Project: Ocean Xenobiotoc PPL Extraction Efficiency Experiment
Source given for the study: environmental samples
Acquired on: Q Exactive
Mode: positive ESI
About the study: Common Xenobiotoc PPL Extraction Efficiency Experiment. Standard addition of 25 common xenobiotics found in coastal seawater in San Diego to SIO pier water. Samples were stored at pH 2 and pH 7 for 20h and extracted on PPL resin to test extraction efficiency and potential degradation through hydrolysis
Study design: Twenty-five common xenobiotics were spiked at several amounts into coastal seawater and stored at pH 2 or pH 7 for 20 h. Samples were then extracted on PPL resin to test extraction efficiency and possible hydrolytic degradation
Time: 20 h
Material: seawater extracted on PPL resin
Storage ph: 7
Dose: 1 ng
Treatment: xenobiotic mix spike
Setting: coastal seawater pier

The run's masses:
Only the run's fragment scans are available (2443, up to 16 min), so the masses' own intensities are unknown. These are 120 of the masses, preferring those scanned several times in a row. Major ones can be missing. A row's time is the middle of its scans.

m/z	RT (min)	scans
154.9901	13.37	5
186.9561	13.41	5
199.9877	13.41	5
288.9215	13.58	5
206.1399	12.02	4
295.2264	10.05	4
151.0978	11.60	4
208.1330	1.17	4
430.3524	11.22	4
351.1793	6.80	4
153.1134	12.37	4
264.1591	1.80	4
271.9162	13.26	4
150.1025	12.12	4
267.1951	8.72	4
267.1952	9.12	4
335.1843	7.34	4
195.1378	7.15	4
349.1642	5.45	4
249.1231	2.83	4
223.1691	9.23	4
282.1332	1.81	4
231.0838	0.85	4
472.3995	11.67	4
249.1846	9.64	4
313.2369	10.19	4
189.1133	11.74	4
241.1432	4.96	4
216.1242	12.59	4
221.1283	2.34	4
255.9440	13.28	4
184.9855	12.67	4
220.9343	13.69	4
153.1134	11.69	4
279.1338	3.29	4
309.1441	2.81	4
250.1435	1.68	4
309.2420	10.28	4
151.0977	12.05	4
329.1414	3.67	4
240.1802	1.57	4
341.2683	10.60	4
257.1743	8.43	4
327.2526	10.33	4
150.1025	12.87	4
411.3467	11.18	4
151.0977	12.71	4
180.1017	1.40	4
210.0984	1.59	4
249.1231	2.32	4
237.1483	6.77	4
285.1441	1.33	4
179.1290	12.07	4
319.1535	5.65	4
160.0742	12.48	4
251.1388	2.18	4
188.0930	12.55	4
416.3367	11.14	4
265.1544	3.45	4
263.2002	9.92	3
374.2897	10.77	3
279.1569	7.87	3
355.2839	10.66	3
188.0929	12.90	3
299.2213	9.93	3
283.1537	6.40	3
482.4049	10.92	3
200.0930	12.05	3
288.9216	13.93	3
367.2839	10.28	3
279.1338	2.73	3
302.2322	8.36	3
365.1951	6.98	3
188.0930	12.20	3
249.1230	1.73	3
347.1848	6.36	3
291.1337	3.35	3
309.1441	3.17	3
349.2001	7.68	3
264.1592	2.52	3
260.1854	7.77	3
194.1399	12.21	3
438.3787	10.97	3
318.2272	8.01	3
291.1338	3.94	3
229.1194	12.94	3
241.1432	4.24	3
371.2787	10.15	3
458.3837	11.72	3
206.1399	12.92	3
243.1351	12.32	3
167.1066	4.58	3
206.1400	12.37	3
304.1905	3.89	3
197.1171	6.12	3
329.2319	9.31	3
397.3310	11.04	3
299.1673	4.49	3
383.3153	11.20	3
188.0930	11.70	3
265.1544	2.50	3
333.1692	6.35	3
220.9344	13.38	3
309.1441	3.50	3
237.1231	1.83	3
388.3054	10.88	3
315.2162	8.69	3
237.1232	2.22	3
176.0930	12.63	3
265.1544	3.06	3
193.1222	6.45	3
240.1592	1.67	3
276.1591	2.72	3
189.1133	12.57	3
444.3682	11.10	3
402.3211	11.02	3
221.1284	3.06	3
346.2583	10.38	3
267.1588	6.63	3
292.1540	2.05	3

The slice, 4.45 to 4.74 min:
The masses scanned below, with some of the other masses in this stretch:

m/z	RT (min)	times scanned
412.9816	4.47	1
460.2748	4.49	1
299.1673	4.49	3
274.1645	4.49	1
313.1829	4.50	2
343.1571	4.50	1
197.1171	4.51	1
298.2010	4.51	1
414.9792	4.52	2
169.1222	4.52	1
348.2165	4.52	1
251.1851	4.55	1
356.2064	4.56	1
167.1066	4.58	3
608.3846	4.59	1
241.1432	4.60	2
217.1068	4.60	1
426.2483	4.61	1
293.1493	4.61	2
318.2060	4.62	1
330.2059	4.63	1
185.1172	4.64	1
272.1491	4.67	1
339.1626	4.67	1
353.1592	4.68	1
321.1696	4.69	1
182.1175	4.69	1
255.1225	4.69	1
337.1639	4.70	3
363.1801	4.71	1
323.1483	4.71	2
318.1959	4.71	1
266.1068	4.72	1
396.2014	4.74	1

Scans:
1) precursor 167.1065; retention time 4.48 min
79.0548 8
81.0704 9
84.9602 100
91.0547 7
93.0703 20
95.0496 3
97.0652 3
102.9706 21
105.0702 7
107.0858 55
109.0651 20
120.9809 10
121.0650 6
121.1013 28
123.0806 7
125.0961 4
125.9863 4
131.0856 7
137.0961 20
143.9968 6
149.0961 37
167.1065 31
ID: Composition C10H15O2+; not identified further.
Fragment ions:
- 79.0548 = C6H7+ (loss of C4H8O2)
- 81.0704 = C6H9+ (loss of C4H6O2)
- 91.0547 = C7H7+ (loss of C3H8O2)
- 93.0703 = C7H9+ (loss of C3H6O2)
- 105.0702 = C8H9+ (loss of C2H6O2)
- 107.0858 = C8H11+ (loss of C2H4O2)
- 109.0651 = C7H9O+ (loss of C3H6O)
- 121.0650 = C8H9O+ (loss of C2H6O)
- 131.0856 = C10H11+ (loss of 2 H2O)
- 137.0961 = C9H13O+ (loss of CH2O)
- 149.0961 = C10H13O+ (loss of H2O)
- 167.1065 = C10H15O2+ (precursor)

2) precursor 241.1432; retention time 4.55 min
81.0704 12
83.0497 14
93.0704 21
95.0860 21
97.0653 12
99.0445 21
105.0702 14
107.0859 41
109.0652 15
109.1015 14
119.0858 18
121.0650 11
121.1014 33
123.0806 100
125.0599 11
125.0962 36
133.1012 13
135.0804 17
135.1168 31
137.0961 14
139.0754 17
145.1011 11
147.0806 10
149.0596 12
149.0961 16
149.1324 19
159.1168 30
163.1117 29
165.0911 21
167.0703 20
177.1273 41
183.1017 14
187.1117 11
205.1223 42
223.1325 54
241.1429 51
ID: Likely formula C13H20O4 ([M+H]+, ion C13H21O4+).
Fragment ions:
- 81.0704 = C6H9+
- 83.0497 = C5H7O+
- 93.0704 = C7H9+
- 95.0860 = C7H11+
- 97.0653 = C6H9O+
- 99.0445 = C5H7O2+
- 105.0702 = C8H9+
- 107.0859 = C8H11+
- 109.0652 = C7H9O+
- 109.1015 = C8H13+
- 119.0858 = C9H11+
- 121.0650 = C8H9O+
- 125.0599 = C7H9O2+
- 125.0962 = C8H13O+
- 135.0804 = C9H11O+
- 135.1168 = C10H15+
- 137.0961 = C9H13O+
- 139.0754 = C8H11O2+
- 147.0806 = C10H11O+
- 149.0961 = C10H13O+ (loss of C3H8O3)
- 149.1324 = C11H17+ (loss of C2H4O4)
- 159.1168 = C12H15+
- 163.1117 = C11H15O+ (loss of C2H6O3)
- 165.0911 = C10H13O2+ (loss of C3H8O2)
- 167.0703 = C9H11O3+ (loss of C4H10O)
- 177.1273 = C12H17O+ (loss of CH2O2 + H2O)
- 183.1017 = C10H15O3+ (loss of C3H6O)
- 187.1117 = C13H15O+ (loss of 3 H2O)
- 205.1223 = C13H17O2+ (loss of 2 H2O)
- 223.1325 = C13H19O3+ (loss of H2O)
- 241.1429 = C13H21O4+ (precursor)

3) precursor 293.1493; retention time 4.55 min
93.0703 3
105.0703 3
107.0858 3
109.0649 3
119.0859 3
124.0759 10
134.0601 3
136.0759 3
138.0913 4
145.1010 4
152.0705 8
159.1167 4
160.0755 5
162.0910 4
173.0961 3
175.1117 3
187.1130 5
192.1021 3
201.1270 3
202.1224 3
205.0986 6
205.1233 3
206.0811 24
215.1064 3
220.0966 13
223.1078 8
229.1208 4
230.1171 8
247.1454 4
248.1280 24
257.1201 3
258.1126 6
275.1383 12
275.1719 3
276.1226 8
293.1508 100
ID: Composition C15H21N2O4+; not identified further. A better scan would help confirm this.
Fragment ions:
- 93.0703 = C7H9+
- 105.0703 = C8H9+
- 107.0858 = C8H11+
- 109.0649 = C7H9O+
- 119.0859 = C9H11+
- 124.0759 = C7H10NO+
- 134.0601 = C8H8NO+
- 136.0759 = C8H10NO+
- 138.0913 = C8H12NO+
- 152.0705 = C8H10NO2+
- 159.1167 = C12H15+
- 160.0755 = C10H10NO+
- 162.0910 = C10H12NO+
- 173.0961 = C12H13O+
- 175.1117 = C12H15O+
- 187.1130 = C13H15O+
- 192.1021 = C11H14NO2+
- 201.1270 = C14H17O+ (loss of CH4N2O3)
- 202.1224 = C13H16NO+ (loss of C2H5NO3)
- 205.1233 = C13H17O2+ (loss of C2H4N2O2)
- 206.0811 = C11H12NO3+ (loss of C4H9NO)
- 215.1064 = C14H15O2+ (loss of CH6N2O2)
- 220.0966 = C12H14NO3+ (loss of C3H7NO)
- 223.1078 = C11H15N2O3+ (loss of C4H6O)
- 230.1171 = C14H16NO2+ (loss of CH5NO2)
- 247.1454 = C14H19N2O2+ (loss of CH2O2)
- 248.1280 = C14H18NO3+ (loss of CH3NO)
- 258.1126 = C15H16NO3+ (loss of H2O + NH3)
- 276.1226 = C15H18NO4+ (loss of NH3)
- 293.1508 = C15H21N2O4+ (precursor)

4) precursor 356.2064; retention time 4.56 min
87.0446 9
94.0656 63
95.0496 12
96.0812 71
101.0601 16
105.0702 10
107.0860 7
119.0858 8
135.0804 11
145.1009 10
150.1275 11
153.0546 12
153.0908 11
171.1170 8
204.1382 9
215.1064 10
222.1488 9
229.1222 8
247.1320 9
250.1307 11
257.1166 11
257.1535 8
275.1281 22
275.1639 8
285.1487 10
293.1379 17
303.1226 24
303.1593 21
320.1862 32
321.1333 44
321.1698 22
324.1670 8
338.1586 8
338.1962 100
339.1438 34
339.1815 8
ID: Composition C18H30NO6+; not identified further.
Fragment ions:
- 87.0446 = C4H7O2+
- 94.0656 = C6H8N+
- 95.0496 = C6H7O+
- 96.0812 = C6H10N+
- 101.0601 = C5H9O2+
- 105.0702 = C8H9+
- 107.0860 = C8H11+
- 119.0858 = C9H11+
- 135.0804 = C9H11O+
- 150.1275 = C10H16N+
- 153.0546 = C8H9O3+
- 153.0908 = C9H13O2+
- 171.1170 = C13H15+
- 204.1382 = C13H18NO+
- 222.1488 = C13H20NO2+
- 229.1222 = C15H17O2+
- 257.1535 = C17H21O2+
- 275.1281 = C16H19O4+
- 275.1639 = C17H23O3+
- 285.1487 = C18H21O3+
- 293.1379 = C16H21O5+
- 303.1593 = C18H23O4+ (loss of 2 H2O + NH3)
- 320.1862 = C18H26NO4+ (loss of 2 H2O)
- 321.1698 = C18H25O5+ (loss of H2O + NH3)
- 338.1962 = C18H28NO5+ (loss of H2O)
- 339.1815 = C18H27O6+ (loss of NH3)

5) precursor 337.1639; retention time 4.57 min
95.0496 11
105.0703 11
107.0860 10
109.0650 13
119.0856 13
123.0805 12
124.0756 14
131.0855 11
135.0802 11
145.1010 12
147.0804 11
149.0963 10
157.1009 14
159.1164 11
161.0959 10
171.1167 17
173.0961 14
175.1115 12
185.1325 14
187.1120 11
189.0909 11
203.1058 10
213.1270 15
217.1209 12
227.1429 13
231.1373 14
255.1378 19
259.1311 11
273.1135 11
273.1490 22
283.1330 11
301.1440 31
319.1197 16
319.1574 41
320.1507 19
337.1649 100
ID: Likely formula C18H24O6 ([M+H]+, ion C18H25O6+).
Fragment ions:
- 95.0496 = C6H7O+
- 105.0703 = C8H9+
- 107.0860 = C8H11+
- 109.0650 = C7H9O+
- 119.0856 = C9H11+
- 131.0855 = C10H11+
- 135.0802 = C9H11O+
- 147.0804 = C10H11O+
- 149.0963 = C10H13O+
- 157.1009 = C12H13+
- 159.1164 = C12H15+
- 161.0959 = C11H13O+
- 171.1167 = C13H15+
- 173.0961 = C12H13O+
- 175.1115 = C12H15O+
- 185.1325 = C14H17+
- 187.1120 = C13H15O+
- 189.0909 = C12H13O2+
- 213.1270 = C15H17O+
- 227.1429 = C16H19O+
- 255.1378 = C17H19O2+
- 273.1135 = C16H17O4+
- 273.1490 = C17H21O3+ (loss of CH2O2 + H2O)
- 283.1330 = C18H19O3+ (loss of 3 H2O)
- 301.1440 = C18H21O4+ (loss of 2 H2O)
- 337.1649 = C18H25O6+ (precursor)

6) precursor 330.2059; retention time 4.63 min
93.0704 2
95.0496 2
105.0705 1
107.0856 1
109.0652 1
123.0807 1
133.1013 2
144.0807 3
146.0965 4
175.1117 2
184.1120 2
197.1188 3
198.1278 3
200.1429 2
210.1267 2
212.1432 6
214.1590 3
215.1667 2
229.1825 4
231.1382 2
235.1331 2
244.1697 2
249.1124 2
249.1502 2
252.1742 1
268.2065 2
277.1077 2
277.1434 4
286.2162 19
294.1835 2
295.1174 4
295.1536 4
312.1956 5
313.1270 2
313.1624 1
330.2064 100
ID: Likely formula C20H27NO3 ([M+H]+, ion C20H28NO3+).
Fragment ions:
- 93.0704 = C7H9+
- 95.0496 = C6H7O+
- 105.0705 = C8H9+
- 107.0856 = C8H11+
- 109.0652 = C7H9O+
- 144.0807 = C10H10N+
- 146.0965 = C10H12N+
- 175.1117 = C12H15O+
- 184.1120 = C13H14N+
- 198.1278 = C14H16N+
- 200.1429 = C14H18N+
- 212.1432 = C15H18N+
- 214.1590 = C15H20N+
- 229.1825 = C16H23N+•
- 231.1382 = C15H19O2+ (loss of C5H9NO)
- 235.1331 = C14H19O3+ (loss of C6H9N)
- 244.1697 = C16H22NO+ (loss of C4H6O2)
- 252.1742 = C18H22N+ (loss of C2H6O3)
- 268.2065 = C19H26N+ (loss of CH2O3)
- 286.2162 = C19H28NO+ (loss of CO2)
- 312.1956 = C20H26NO2+ (loss of H2O)
- 330.2064 = C20H28NO3+ (precursor)

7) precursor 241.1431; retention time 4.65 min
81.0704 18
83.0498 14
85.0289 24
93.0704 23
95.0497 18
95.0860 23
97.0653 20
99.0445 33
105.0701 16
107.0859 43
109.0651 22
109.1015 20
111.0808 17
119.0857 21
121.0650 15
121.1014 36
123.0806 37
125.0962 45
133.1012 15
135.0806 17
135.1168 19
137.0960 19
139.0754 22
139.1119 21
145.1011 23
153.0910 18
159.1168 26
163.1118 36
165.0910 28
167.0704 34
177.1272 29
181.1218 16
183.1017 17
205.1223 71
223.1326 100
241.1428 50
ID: Likely formula C13H20O4 ([M+H]+, ion C13H21O4+).
Fragment ions:
- 81.0704 = C6H9+
- 83.0498 = C5H7O+
- 85.0289 = C4H5O2+
- 93.0704 = C7H9+
- 95.0497 = C6H7O+
- 95.0860 = C7H11+
- 97.0653 = C6H9O+
- 99.0445 = C5H7O2+
- 105.0701 = C8H9+
- 107.0859 = C8H11+
- 109.0651 = C7H9O+
- 109.1015 = C8H13+
- 111.0808 = C7H11O+
- 119.0857 = C9H11+
- 121.0650 = C8H9O+
- 125.0962 = C8H13O+
- 135.0806 = C9H11O+
- 135.1168 = C10H15+
- 137.0960 = C9H13O+
- 139.0754 = C8H11O2+
- 139.1119 = C9H15O+
- 153.0910 = C9H13O2+ (loss of C4H8O2)
- 159.1168 = C12H15+
- 163.1118 = C11H15O+ (loss of C2H6O3)
- 165.0910 = C10H13O2+ (loss of C3H8O2)
- 167.0704 = C9H11O3+ (loss of C4H10O)
- 177.1272 = C12H17O+ (loss of CH2O2 + H2O)
- 181.1218 = C11H17O2+ (loss of C2H4O2)
- 183.1017 = C10H15O3+ (loss of C3H6O)
- 205.1223 = C13H17O2+ (loss of 2 H2O)
- 223.1326 = C13H19O3+ (loss of H2O)
- 241.1428 = C13H21O4+ (precursor)

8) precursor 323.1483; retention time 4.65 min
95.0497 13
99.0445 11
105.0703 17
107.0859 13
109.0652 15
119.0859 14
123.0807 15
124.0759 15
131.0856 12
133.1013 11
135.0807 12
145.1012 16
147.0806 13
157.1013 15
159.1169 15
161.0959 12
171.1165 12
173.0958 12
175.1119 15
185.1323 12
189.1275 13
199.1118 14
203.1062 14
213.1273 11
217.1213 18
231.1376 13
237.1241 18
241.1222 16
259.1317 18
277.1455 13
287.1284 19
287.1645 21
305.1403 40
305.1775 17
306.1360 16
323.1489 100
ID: Composition C17H23O6+; not identified further.
Fragment ions:
- 95.0497 = C6H7O+
- 99.0445 = C5H7O2+
- 105.0703 = C8H9+
- 107.0859 = C8H11+
- 109.0652 = C7H9O+
- 119.0859 = C9H11+
- 131.0856 = C10H11+
- 135.0807 = C9H11O+
- 147.0806 = C10H11O+
- 157.1013 = C12H13+
- 159.1169 = C12H15+
- 161.0959 = C11H13O+
- 171.1165 = C13H15+
- 173.0958 = C12H13O+
- 175.1119 = C12H15O+
- 185.1323 = C14H17+
- 189.1275 = C13H17O+
- 199.1118 = C14H15O+
- 203.1062 = C13H15O2+
- 213.1273 = C15H17O+
- 231.1376 = C15H19O2+ (loss of C2H4O4)
- 241.1222 = C16H17O2+
- 287.1284 = C17H19O4+ (loss of 2 H2O)
- 323.1489 = C17H23O6+ (precursor)

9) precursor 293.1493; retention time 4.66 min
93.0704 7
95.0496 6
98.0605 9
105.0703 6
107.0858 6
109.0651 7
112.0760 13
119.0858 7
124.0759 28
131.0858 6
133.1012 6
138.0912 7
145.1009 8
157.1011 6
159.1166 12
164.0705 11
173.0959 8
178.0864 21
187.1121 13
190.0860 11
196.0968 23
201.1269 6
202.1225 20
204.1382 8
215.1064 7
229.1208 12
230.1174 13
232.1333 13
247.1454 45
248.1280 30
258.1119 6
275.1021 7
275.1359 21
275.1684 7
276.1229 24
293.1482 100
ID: Losses from the precursor: NH3 to 276.1229, H2O + NH3 to 258.1119, CH3NO to 248.1280, CH2O2 to 247.1454. Small ions: 173.0959 C12H13O+, 159.1166 C12H15+, 157.1011 C12H13+, 138.0912 C8H12NO+, 131.0858 C10H11+, 124.0759 C7H10NO+, 119.0858 C9H11+, 112.0760 C6H10NO+, 109.0651 C7H9O+, 107.0858 C8H11+, 105.0703 C8H9+, 98.0605 C5H8NO+, 95.0496 C6H7O+, 93.0704 C7H9+.

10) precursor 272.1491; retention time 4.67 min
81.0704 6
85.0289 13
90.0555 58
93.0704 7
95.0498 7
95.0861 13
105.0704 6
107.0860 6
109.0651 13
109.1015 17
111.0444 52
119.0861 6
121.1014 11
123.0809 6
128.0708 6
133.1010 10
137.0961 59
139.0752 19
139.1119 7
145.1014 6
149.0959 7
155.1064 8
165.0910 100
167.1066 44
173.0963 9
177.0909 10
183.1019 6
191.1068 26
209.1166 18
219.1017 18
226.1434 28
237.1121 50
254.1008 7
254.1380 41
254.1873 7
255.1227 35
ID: Composition C13H22NO5+; not identified further. Likely class: Carboxylic acids and derivatives.
Fragment ions:
- 81.0704 = C6H9+
- 85.0289 = C4H5O2+
- 90.0555 = C3H8NO2+
- 93.0704 = C7H9+
- 95.0498 = C6H7O+
- 95.0861 = C7H11+
- 105.0704 = C8H9+
- 107.0860 = C8H11+
- 109.0651 = C7H9O+
- 109.1015 = C8H13+
- 111.0444 = C6H7O2+
- 119.0861 = C9H11+
- 128.0708 = C6H10NO2+
- 137.0961 = C9H13O+
- 139.0752 = C8H11O2+
- 139.1119 = C9H15O+
- 149.0959 = C10H13O+
- 155.1064 = C9H15O2+
- 165.0910 = C10H13O2+
- 167.1066 = C10H15O2+
- 173.0963 = C12H13O+
- 177.0909 = C11H13O2+
- 183.1019 = C10H15O3+ (loss of C3H7NO2)
- 191.1068 = C12H15O2+
- 219.1017 = C13H15O3+ (loss of 2 H2O + NH3)
- 226.1434 = C12H20NO3+ (loss of CH2O2)
- 237.1121 = C13H17O4+ (loss of H2O + NH3)
- 255.1227 = C13H19O5+ (loss of NH3)

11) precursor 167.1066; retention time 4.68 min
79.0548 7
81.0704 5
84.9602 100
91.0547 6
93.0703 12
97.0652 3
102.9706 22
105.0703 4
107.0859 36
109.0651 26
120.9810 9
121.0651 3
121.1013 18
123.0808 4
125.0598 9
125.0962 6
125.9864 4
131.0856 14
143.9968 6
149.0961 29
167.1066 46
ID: Composition C10H15O2+; not identified further. May be an in-source fragment.
Fragment ions:
- 79.0548 = C6H7+ (loss of C4H8O2)
- 81.0704 = C6H9+ (loss of C4H6O2)
- 91.0547 = C7H7+ (loss of C3H8O2)
- 93.0703 = C7H9+ (loss of C3H6O2)
- 105.0703 = C8H9+ (loss of C2H6O2)
- 107.0859 = C8H11+ (loss of C2H4O2)
- 109.0651 = C7H9O+ (loss of C3H6O)
- 125.0598 = C7H9O2+ (loss of C3H6)
- 125.0962 = C8H13O+ (loss of C2H2O)
- 131.0856 = C10H11+ (loss of 2 H2O)
- 149.0961 = C10H13O+ (loss of H2O)
- 167.1066 = C10H15O2+ (precursor)

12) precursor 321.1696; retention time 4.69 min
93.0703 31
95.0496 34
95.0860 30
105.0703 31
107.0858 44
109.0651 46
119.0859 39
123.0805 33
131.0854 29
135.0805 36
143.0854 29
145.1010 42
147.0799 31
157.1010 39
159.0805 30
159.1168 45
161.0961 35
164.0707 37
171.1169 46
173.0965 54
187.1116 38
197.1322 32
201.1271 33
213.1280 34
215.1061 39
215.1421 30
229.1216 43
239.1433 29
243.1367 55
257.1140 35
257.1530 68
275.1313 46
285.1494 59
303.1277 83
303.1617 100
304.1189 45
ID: Likely formula C18H24O5 ([M+H]+, ion C18H25O5+).
Fragment ions:
- 93.0703 = C7H9+
- 95.0496 = C6H7O+
- 95.0860 = C7H11+
- 105.0703 = C8H9+
- 107.0858 = C8H11+
- 109.0651 = C7H9O+
- 119.0859 = C9H11+
- 131.0854 = C10H11+
- 135.0805 = C9H11O+
- 143.0854 = C11H11+
- 147.0799 = C10H11O+
- 157.1010 = C12H13+
- 159.0805 = C11H11O+
- 159.1168 = C12H15+
- 161.0961 = C11H13O+
- 171.1169 = C13H15+
- 173.0965 = C12H13O+
- 187.1116 = C13H15O+
- 197.1322 = C15H17+
- 201.1271 = C14H17O+
- 213.1280 = C15H17O+
- 215.1061 = C14H15O2+
- 239.1433 = C17H19O+
- 285.1494 = C18H21O3+ (loss of 2 H2O)

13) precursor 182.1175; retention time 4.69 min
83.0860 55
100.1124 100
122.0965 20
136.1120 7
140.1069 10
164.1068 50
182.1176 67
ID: Likely formula C10H15NO2 ([M+H]+, ion C10H16NO2+).
Fragment ions:
- 83.0860 = C6H11+ (loss of C4H5NO2)
- 100.1124 = C6H14N+ (loss of C4H2O2)
- 122.0965 = C8H12N+ (loss of C2H4O2)
- 136.1120 = C9H14N+ (loss of CH2O2)
- 140.1069 = C8H14NO+ (loss of C2H2O)
- 164.1068 = C10H14NO+ (loss of H2O)
- 182.1176 = C10H16NO2+ (precursor)

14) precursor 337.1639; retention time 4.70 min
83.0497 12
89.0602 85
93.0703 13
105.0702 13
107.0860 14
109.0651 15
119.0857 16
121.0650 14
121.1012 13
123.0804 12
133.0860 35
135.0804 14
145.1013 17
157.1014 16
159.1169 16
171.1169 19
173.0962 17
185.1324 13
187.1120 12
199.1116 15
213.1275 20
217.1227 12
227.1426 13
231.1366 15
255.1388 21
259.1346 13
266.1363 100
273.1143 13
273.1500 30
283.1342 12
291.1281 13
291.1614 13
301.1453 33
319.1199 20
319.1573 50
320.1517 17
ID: Losses from the precursor: C6H12O6 to 157.1014. Small ions: 171.1169 C13H15+, 159.1169 C12H15+, 157.1014 C12H13+, 135.0804 C9H11O+, 121.0650 C8H9O+, 119.0857 C9H11+, 109.0651 C7H9O+, 107.0860 C8H11+, 105.0702 C8H9+, 93.0703 C7H9+, 89.0602 C4H9O2+, 83.0497 C5H7O+. Commonly read as 89.0602 (polyethylene glycol unit), though other structures fit.

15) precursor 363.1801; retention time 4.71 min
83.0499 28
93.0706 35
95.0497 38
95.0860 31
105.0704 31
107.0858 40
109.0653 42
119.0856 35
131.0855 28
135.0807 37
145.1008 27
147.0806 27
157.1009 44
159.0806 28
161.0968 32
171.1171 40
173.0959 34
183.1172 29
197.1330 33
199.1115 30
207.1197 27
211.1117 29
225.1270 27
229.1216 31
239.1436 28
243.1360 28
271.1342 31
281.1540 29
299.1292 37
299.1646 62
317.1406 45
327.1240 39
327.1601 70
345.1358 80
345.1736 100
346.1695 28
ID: Likely formula C20H26O6 ([M+H]+, ion C20H27O6+).
Fragment ions:
- 83.0499 = C5H7O+
- 93.0706 = C7H9+
- 95.0497 = C6H7O+
- 95.0860 = C7H11+
- 105.0704 = C8H9+
- 107.0858 = C8H11+
- 109.0653 = C7H9O+
- 119.0856 = C9H11+
- 131.0855 = C10H11+
- 135.0807 = C9H11O+
- 147.0806 = C10H11O+
- 157.1009 = C12H13+
- 159.0806 = C11H11O+
- 161.0968 = C11H13O+
- 171.1171 = C13H15+
- 173.0959 = C12H13O+
- 183.1172 = C14H15+
- 197.1330 = C15H17+
- 199.1115 = C14H15O+
- 211.1117 = C15H15O+
- 225.1270 = C16H17O+
- 239.1436 = C17H19O+
- 271.1342 = C17H19O3+ (loss of C3H8O3)
- 281.1540 = C19H21O2+
- 299.1292 = C18H19O4+
- 299.1646 = C19H23O3+ (loss of CH2O2 + H2O)
- 327.1601 = C20H23O4+ (loss of 2 H2O)

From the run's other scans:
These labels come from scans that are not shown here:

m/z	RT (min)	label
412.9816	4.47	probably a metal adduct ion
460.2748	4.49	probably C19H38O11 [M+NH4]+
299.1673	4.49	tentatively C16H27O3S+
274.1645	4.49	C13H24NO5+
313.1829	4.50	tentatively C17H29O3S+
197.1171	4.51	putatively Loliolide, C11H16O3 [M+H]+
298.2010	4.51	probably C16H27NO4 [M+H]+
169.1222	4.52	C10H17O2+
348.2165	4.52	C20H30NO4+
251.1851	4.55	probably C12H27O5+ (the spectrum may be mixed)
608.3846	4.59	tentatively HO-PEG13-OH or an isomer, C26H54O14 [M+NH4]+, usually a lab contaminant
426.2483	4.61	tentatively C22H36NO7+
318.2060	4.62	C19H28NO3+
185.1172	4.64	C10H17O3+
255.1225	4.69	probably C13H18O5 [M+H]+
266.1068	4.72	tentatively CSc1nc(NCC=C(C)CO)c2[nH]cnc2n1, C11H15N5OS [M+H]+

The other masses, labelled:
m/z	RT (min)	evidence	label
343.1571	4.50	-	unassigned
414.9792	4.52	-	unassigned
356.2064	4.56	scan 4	C18H30NO6+
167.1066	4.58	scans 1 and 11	C10H15O2+
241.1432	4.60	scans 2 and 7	probably C13H20O4 [M+H]+
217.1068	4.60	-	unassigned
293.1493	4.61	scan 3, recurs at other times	probably C15H21N2O4+ (perhaps background, or a peak's tail)
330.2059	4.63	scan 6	probably C20H27NO3 [M+H]+
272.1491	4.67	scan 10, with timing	probably [M+NH4]+ of the molecule that gives 255.1225 (C13H18O5)
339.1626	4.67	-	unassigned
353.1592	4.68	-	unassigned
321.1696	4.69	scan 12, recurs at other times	probably C18H24O5 [M+H]+ (perhaps background, or a peak's tail)
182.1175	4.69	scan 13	probably C10H15NO2 [M+H]+
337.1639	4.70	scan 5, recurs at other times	probably C18H24O6 [M+H]+ (perhaps background, or a peak's tail)
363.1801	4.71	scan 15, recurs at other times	probably C20H26O6 [M+H]+ (perhaps background, or a peak's tail)
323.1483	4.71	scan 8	C17H23O6+
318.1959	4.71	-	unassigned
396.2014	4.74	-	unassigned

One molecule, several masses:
- At 4.69 min, 2 masses probably come from one molecule, C13H18O5: 255.1225 [M+H]+ and 272.1491 [M+NH4]+.